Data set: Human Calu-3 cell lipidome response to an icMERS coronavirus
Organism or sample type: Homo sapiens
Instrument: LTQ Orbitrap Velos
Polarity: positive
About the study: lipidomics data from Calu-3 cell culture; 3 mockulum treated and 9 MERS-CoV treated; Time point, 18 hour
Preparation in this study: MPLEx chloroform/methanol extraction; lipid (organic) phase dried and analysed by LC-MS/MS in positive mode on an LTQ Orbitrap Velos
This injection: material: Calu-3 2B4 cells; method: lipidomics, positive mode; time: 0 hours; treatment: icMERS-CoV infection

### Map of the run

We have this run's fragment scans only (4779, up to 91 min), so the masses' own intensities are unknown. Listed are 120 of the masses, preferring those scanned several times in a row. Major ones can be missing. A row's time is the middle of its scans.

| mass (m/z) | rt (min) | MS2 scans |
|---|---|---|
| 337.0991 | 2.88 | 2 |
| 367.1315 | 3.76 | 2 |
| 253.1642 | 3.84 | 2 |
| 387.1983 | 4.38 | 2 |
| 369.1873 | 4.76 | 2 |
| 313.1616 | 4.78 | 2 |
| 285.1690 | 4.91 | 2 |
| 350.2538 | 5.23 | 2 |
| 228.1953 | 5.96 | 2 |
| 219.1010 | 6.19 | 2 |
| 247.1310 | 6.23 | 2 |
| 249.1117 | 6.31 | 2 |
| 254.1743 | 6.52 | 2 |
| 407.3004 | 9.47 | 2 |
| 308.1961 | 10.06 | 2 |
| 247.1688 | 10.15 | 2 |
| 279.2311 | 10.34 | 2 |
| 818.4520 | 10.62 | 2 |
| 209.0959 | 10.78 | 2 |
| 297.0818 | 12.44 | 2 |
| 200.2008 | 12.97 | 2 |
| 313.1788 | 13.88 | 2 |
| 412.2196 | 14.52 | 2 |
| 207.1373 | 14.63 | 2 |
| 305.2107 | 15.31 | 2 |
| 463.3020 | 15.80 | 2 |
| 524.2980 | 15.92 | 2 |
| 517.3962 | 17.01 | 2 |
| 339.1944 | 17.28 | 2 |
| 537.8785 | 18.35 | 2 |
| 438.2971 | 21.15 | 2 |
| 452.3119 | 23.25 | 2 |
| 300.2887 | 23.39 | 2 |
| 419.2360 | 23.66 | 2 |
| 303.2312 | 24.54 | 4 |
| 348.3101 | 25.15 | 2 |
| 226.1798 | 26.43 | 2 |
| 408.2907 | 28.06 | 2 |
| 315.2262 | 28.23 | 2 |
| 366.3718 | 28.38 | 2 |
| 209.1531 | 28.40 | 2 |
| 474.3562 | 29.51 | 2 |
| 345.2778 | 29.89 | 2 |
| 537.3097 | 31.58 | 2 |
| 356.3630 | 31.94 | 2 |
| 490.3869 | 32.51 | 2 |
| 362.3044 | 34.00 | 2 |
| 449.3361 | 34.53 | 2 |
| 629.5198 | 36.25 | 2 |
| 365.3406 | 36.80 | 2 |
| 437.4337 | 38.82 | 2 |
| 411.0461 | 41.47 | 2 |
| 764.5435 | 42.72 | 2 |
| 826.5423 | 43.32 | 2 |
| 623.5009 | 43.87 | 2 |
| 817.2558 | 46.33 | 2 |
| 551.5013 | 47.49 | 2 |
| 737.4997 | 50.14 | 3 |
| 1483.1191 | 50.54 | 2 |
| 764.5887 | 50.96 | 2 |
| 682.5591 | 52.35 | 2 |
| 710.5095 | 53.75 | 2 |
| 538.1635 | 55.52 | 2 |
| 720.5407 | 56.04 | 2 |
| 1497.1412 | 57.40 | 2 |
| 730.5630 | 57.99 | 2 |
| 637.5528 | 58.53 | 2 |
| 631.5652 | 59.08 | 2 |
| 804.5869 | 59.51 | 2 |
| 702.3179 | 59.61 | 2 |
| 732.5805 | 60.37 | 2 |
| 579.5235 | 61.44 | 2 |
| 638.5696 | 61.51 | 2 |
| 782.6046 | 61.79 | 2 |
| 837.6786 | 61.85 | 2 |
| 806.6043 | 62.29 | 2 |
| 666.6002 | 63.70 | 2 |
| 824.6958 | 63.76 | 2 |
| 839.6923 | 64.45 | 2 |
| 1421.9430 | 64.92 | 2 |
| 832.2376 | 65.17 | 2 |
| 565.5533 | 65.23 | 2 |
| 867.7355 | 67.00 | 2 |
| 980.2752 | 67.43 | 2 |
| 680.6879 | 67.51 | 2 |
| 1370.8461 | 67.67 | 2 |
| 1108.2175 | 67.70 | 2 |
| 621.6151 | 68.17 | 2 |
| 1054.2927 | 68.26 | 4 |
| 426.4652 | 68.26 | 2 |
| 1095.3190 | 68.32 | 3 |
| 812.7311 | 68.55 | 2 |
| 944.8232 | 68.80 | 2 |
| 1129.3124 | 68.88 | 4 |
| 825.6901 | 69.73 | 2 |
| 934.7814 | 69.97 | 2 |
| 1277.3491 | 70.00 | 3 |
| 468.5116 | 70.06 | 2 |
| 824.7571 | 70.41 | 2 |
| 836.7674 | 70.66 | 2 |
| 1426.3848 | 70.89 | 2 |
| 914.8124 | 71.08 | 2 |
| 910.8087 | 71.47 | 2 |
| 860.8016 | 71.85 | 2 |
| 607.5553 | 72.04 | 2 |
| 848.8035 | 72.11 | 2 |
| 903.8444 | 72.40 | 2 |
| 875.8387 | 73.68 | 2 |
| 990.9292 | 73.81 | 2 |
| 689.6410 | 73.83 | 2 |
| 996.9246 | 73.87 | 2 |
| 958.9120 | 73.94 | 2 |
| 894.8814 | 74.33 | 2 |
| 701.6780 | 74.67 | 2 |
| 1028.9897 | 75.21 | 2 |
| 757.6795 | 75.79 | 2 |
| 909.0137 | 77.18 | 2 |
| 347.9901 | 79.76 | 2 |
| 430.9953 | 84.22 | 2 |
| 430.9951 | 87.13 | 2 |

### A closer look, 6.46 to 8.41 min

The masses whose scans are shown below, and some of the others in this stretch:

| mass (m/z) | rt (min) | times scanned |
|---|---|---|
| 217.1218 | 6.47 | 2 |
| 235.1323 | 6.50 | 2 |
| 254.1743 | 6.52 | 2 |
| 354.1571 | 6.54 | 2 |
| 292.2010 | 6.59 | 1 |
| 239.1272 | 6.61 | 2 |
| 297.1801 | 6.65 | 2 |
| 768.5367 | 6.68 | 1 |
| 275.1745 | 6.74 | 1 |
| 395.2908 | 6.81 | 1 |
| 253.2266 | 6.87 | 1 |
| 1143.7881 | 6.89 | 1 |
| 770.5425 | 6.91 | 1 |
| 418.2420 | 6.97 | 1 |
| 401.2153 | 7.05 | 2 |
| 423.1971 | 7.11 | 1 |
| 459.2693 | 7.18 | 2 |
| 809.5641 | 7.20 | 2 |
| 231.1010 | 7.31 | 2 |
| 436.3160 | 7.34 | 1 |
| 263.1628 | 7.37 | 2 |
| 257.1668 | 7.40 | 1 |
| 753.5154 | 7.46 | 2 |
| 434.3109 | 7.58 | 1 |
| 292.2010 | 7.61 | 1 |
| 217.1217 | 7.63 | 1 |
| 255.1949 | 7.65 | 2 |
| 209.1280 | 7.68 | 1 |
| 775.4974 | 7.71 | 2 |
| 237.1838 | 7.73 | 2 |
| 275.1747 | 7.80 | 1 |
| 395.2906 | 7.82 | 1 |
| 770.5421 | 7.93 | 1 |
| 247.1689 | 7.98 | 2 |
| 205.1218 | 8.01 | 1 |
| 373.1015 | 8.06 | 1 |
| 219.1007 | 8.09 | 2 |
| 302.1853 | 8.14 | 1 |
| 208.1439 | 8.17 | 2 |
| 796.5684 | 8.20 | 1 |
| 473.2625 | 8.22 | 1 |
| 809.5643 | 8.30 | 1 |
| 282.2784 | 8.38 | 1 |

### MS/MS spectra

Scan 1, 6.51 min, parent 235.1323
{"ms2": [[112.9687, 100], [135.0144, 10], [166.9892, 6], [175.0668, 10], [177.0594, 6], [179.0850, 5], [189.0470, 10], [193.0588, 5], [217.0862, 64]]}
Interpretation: Ion formula C14H19O3+; adduct and structure open. A better scan would help confirm this. Some main peaks are unassigned, so the spectrum may be mixed.

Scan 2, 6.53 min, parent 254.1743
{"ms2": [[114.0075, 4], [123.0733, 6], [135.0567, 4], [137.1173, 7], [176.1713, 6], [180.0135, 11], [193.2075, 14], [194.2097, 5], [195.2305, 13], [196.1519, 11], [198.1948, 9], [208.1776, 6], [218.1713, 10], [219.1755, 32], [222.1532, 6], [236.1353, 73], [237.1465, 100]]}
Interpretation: Ion formula probably C14H24NO3+. A better scan would help confirm this. Some main peaks are unassigned, so the spectrum may be mixed.

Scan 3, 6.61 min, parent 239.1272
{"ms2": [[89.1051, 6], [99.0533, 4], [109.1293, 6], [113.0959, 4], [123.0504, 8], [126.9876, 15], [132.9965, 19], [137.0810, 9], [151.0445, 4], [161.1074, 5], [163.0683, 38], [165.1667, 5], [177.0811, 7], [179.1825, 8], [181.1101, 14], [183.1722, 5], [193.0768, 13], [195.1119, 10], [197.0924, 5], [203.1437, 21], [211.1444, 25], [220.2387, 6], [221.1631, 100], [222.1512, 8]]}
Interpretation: Ion formula probably C13H19O4+. A better scan would help confirm this. Some main peaks are unassigned, so the spectrum may be mixed.

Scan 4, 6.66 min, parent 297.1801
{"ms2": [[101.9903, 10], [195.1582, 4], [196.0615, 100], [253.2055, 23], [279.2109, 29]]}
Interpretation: Ion C15H25N2O4+, likely [M+H]+ of C15H24N2O4; structure open.
Annotated peaks:
  196.0615 = C9H10NO4+ (C6H15N lost)

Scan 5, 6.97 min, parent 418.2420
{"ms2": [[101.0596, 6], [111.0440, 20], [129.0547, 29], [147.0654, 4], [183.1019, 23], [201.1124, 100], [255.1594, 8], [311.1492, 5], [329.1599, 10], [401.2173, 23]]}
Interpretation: Formula C20H32O8, ion [M+NH4]+. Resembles (AA-BD)2 cylic (O=C1CCCCC(=O)OCCCCOC(=O)CCCCC(=O)OCCCCO1) but not peak for peak; possibly an isomer.
Annotated peaks:
  401.2173 = C20H33O8+ (NH3 lost)
  255.1594 = C14H23O4+ (C6H13NO4 lost)
  201.1124 = C10H17O4+
  183.1019 = C10H15O3+
  147.0654 = C6H11O4+
  129.0547 = C6H9O3+
  111.0440 = C6H7O2+
  101.0596 = C5H9O2+

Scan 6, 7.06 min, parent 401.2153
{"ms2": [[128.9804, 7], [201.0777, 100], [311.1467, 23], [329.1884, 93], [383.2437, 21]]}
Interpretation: Elutes with scan 5, and together they fit one molecule, C20H32O8, as [M+NH4]+ there and [M+H]+ here. So this ion is probably C20H33O8+.

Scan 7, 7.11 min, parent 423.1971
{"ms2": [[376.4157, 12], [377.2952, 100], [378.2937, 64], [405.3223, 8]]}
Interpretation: Ion formula C20H32NaO8+; adduct and structure open. Another ion of the same compound would help confirm this. Some main peaks are unassigned, so the spectrum may be mixed.

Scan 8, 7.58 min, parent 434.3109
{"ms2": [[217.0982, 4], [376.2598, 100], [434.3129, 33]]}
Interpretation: Unknown.

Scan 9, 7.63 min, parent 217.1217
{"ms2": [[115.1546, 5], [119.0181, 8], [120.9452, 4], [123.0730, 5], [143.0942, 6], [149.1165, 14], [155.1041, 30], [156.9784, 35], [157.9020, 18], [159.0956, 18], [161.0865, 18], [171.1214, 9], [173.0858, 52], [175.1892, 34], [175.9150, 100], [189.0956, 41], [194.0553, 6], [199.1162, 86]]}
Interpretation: Ion formula probably C14H17O2+. A better scan would help confirm this. Some main peaks are unassigned, so the spectrum may be mixed.

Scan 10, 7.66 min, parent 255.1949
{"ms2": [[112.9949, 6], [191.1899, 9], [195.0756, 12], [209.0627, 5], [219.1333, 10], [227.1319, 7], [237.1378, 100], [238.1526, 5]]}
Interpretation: Ion formula C15H27O3+; adduct and structure open. A better scan would help confirm this. Some main peaks are unassigned, so the spectrum may be mixed.

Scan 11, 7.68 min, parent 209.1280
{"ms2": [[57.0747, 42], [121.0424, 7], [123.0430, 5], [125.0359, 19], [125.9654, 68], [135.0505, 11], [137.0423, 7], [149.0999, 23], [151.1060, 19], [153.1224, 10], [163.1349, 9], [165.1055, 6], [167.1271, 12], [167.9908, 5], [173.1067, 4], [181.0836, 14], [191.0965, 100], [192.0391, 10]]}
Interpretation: Ion formula C11H17N2O2+; adduct and structure open. A better scan would help confirm this. Some main peaks are unassigned, so the spectrum may be mixed.

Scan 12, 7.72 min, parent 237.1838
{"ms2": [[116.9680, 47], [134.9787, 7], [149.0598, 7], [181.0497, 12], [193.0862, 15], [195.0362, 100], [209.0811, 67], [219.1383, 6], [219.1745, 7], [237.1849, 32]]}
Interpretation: Ion C15H25O2+, likely [M+H]+ of C15H24O2; structure open. Some main peaks are unassigned, so the spectrum may be mixed.

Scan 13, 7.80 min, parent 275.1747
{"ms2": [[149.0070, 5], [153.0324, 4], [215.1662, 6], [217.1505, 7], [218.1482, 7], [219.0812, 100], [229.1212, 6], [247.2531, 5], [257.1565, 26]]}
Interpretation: Ion formula probably C16H23N2O2+. Another ion of the same compound would help confirm this. Some main peaks are unassigned, so the spectrum may be mixed.

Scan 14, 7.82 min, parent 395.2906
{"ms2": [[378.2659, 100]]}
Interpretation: Ion formula probably C23H35N6+. A better scan would help confirm this.
Annotated peaks:
  378.2659 = C23H32N5+ (NH3 lost)

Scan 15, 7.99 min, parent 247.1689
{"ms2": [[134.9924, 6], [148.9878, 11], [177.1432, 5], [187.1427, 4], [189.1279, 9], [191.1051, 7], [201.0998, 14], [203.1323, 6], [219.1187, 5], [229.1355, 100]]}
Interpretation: Ion formula C16H23O2+; adduct and structure open. A better scan would help confirm this. Some main peaks are unassigned, so the spectrum may be mixed.

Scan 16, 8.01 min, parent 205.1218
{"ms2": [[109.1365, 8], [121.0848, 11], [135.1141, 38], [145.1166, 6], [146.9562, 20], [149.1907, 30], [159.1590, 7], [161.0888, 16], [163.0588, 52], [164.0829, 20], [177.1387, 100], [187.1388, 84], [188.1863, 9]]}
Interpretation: Ion formula probably C13H17O2+. A better scan would help confirm this. Some main peaks are unassigned, so the spectrum may be mixed.

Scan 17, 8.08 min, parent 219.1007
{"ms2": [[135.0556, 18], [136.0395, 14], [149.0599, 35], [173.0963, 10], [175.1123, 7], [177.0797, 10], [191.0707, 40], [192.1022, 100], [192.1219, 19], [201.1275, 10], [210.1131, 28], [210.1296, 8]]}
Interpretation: Ion formula probably C13H15O3+. Another ion of the same compound would help confirm this.

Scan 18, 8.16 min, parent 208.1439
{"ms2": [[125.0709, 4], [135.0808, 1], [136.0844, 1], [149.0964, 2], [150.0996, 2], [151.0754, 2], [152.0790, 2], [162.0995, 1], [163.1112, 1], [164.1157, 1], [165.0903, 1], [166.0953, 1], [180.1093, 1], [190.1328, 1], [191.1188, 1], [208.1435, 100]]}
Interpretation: Ion C11H18N3O+, likely [M+H]+ of C11H17N3O; structure open.

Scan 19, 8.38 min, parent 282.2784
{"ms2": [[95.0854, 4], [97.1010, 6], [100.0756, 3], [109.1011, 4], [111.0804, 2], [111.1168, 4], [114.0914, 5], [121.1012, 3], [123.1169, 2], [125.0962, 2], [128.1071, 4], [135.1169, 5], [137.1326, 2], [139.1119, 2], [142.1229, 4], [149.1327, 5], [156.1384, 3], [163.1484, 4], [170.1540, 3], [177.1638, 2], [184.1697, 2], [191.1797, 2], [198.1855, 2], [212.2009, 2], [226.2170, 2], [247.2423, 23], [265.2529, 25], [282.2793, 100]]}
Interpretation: Tentatively the lipid FA 18:1 amide (C18H35NO, [M+H]+).
Annotated peaks:
  282.2793 = C18H36NO+ precursor
  265.2529 = C18H33O+ (NH3 lost)
  247.2423 = C18H31+ (H2O + NH3 lost)
  226.2170 = C14H28NO+ (C4H8 lost)
  212.2009 = C13H26NO+ (C5H10 lost)
  198.1855 = C12H24NO+ (C6H12 lost)
  184.1697 = C11H22NO+ (C7H14 lost)
  170.1540 = C10H20NO+ (C8H16 lost)
  156.1384 = C9H18NO+ (C9H18 lost)
  149.1327 = C11H17+
  142.1229 = C8H16NO+ (C10H20 lost)
  139.1119 = C9H15O+ (C9H21N lost)
  137.1326 = C10H17+ (C8H19NO lost)
  135.1169 = C10H15+
  128.1071 = C7H14NO+ (C11H22 lost)
  125.0962 = C8H13O+ (C10H23N lost)
  123.1169 = C9H15+ (C9H21NO lost)
  121.1012 = C9H13+
  114.0914 = C6H12NO+ (C12H24 lost)
  111.1168 = C8H15+ (C10H21NO lost)
  111.0804 = C7H11O+ (C11H25N lost)
  109.1011 = C8H13+ (C10H23NO lost)
  100.0756 = C5H10NO+ (C13H26 lost)
  97.1010 = C7H13+ (C11H23NO lost)
  95.0854 = C7H11+ (C11H25NO lost)

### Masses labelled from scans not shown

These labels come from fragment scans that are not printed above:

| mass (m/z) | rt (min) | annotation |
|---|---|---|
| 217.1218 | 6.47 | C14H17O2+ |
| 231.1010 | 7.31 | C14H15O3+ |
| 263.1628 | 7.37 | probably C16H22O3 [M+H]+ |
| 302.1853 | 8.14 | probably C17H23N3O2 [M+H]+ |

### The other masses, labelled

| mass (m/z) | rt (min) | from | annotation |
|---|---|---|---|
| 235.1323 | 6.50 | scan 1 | probably C14H19O3+ (the spectrum may be mixed) |
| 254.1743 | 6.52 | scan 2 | tentatively C14H24NO3+ (the spectrum may be mixed) |
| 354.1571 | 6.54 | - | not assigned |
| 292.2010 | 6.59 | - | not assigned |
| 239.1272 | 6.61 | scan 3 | tentatively C13H19O4+ (the spectrum may be mixed) |
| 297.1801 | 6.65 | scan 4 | probably C15H24N2O4 [M+H]+ |
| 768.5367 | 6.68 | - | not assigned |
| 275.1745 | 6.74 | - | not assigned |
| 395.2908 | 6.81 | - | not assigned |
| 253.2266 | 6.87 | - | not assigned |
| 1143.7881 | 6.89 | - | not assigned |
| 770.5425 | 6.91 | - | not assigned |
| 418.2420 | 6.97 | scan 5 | tentatively (AA-BD)2 cylic or an isomer, C20H32O8 [M+NH4]+, usually a lab contaminant |
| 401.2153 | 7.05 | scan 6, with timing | probably [M+H]+ of the molecule that gives 418.2420 (tentatively (AA-BD)2 cylic or an isomer), usually a lab contaminant |
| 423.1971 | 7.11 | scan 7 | probably C20H32NaO8+ (the spectrum may be mixed) |
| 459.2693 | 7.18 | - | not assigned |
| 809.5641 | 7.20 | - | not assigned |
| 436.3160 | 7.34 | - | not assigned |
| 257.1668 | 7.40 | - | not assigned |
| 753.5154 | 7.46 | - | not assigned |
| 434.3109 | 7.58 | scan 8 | not assigned |
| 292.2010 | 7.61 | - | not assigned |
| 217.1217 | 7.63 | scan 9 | tentatively C14H17O2+ (the spectrum may be mixed) |
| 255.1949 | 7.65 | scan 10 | probably C15H27O3+ (the spectrum may be mixed) |
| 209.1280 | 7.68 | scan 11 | probably C11H17N2O2+ (the spectrum may be mixed) |
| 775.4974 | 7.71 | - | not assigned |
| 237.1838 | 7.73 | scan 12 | probably C15H24O2 [M+H]+ (the spectrum may be mixed) |
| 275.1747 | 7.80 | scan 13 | tentatively C16H23N2O2+ (the spectrum may be mixed) |
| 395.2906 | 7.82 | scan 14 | tentatively C23H35N6+ |
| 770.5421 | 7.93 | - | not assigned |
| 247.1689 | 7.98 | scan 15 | probably C16H23O2+ (the spectrum may be mixed) |
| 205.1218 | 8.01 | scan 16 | tentatively C13H17O2+ (the spectrum may be mixed) |
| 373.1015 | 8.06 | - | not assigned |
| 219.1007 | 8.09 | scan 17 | tentatively C13H15O3+ |
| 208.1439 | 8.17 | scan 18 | probably C11H17N3O [M+H]+ |
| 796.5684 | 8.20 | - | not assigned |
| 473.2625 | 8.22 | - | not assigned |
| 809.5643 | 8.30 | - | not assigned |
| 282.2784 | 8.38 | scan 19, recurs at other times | tentatively FA 18:1 amide, C18H35NO [M+H]+, usually a lab contaminant (perhaps background, or a peak's tail) |

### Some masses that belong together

- At 6.97 min, 2 masses probably come from one molecule, tentatively (AA-BD)2 cylic or an isomer (C20H32O8), usually a lab contaminant: 418.2420 [M+NH4]+ and 401.2153 [M+H]+.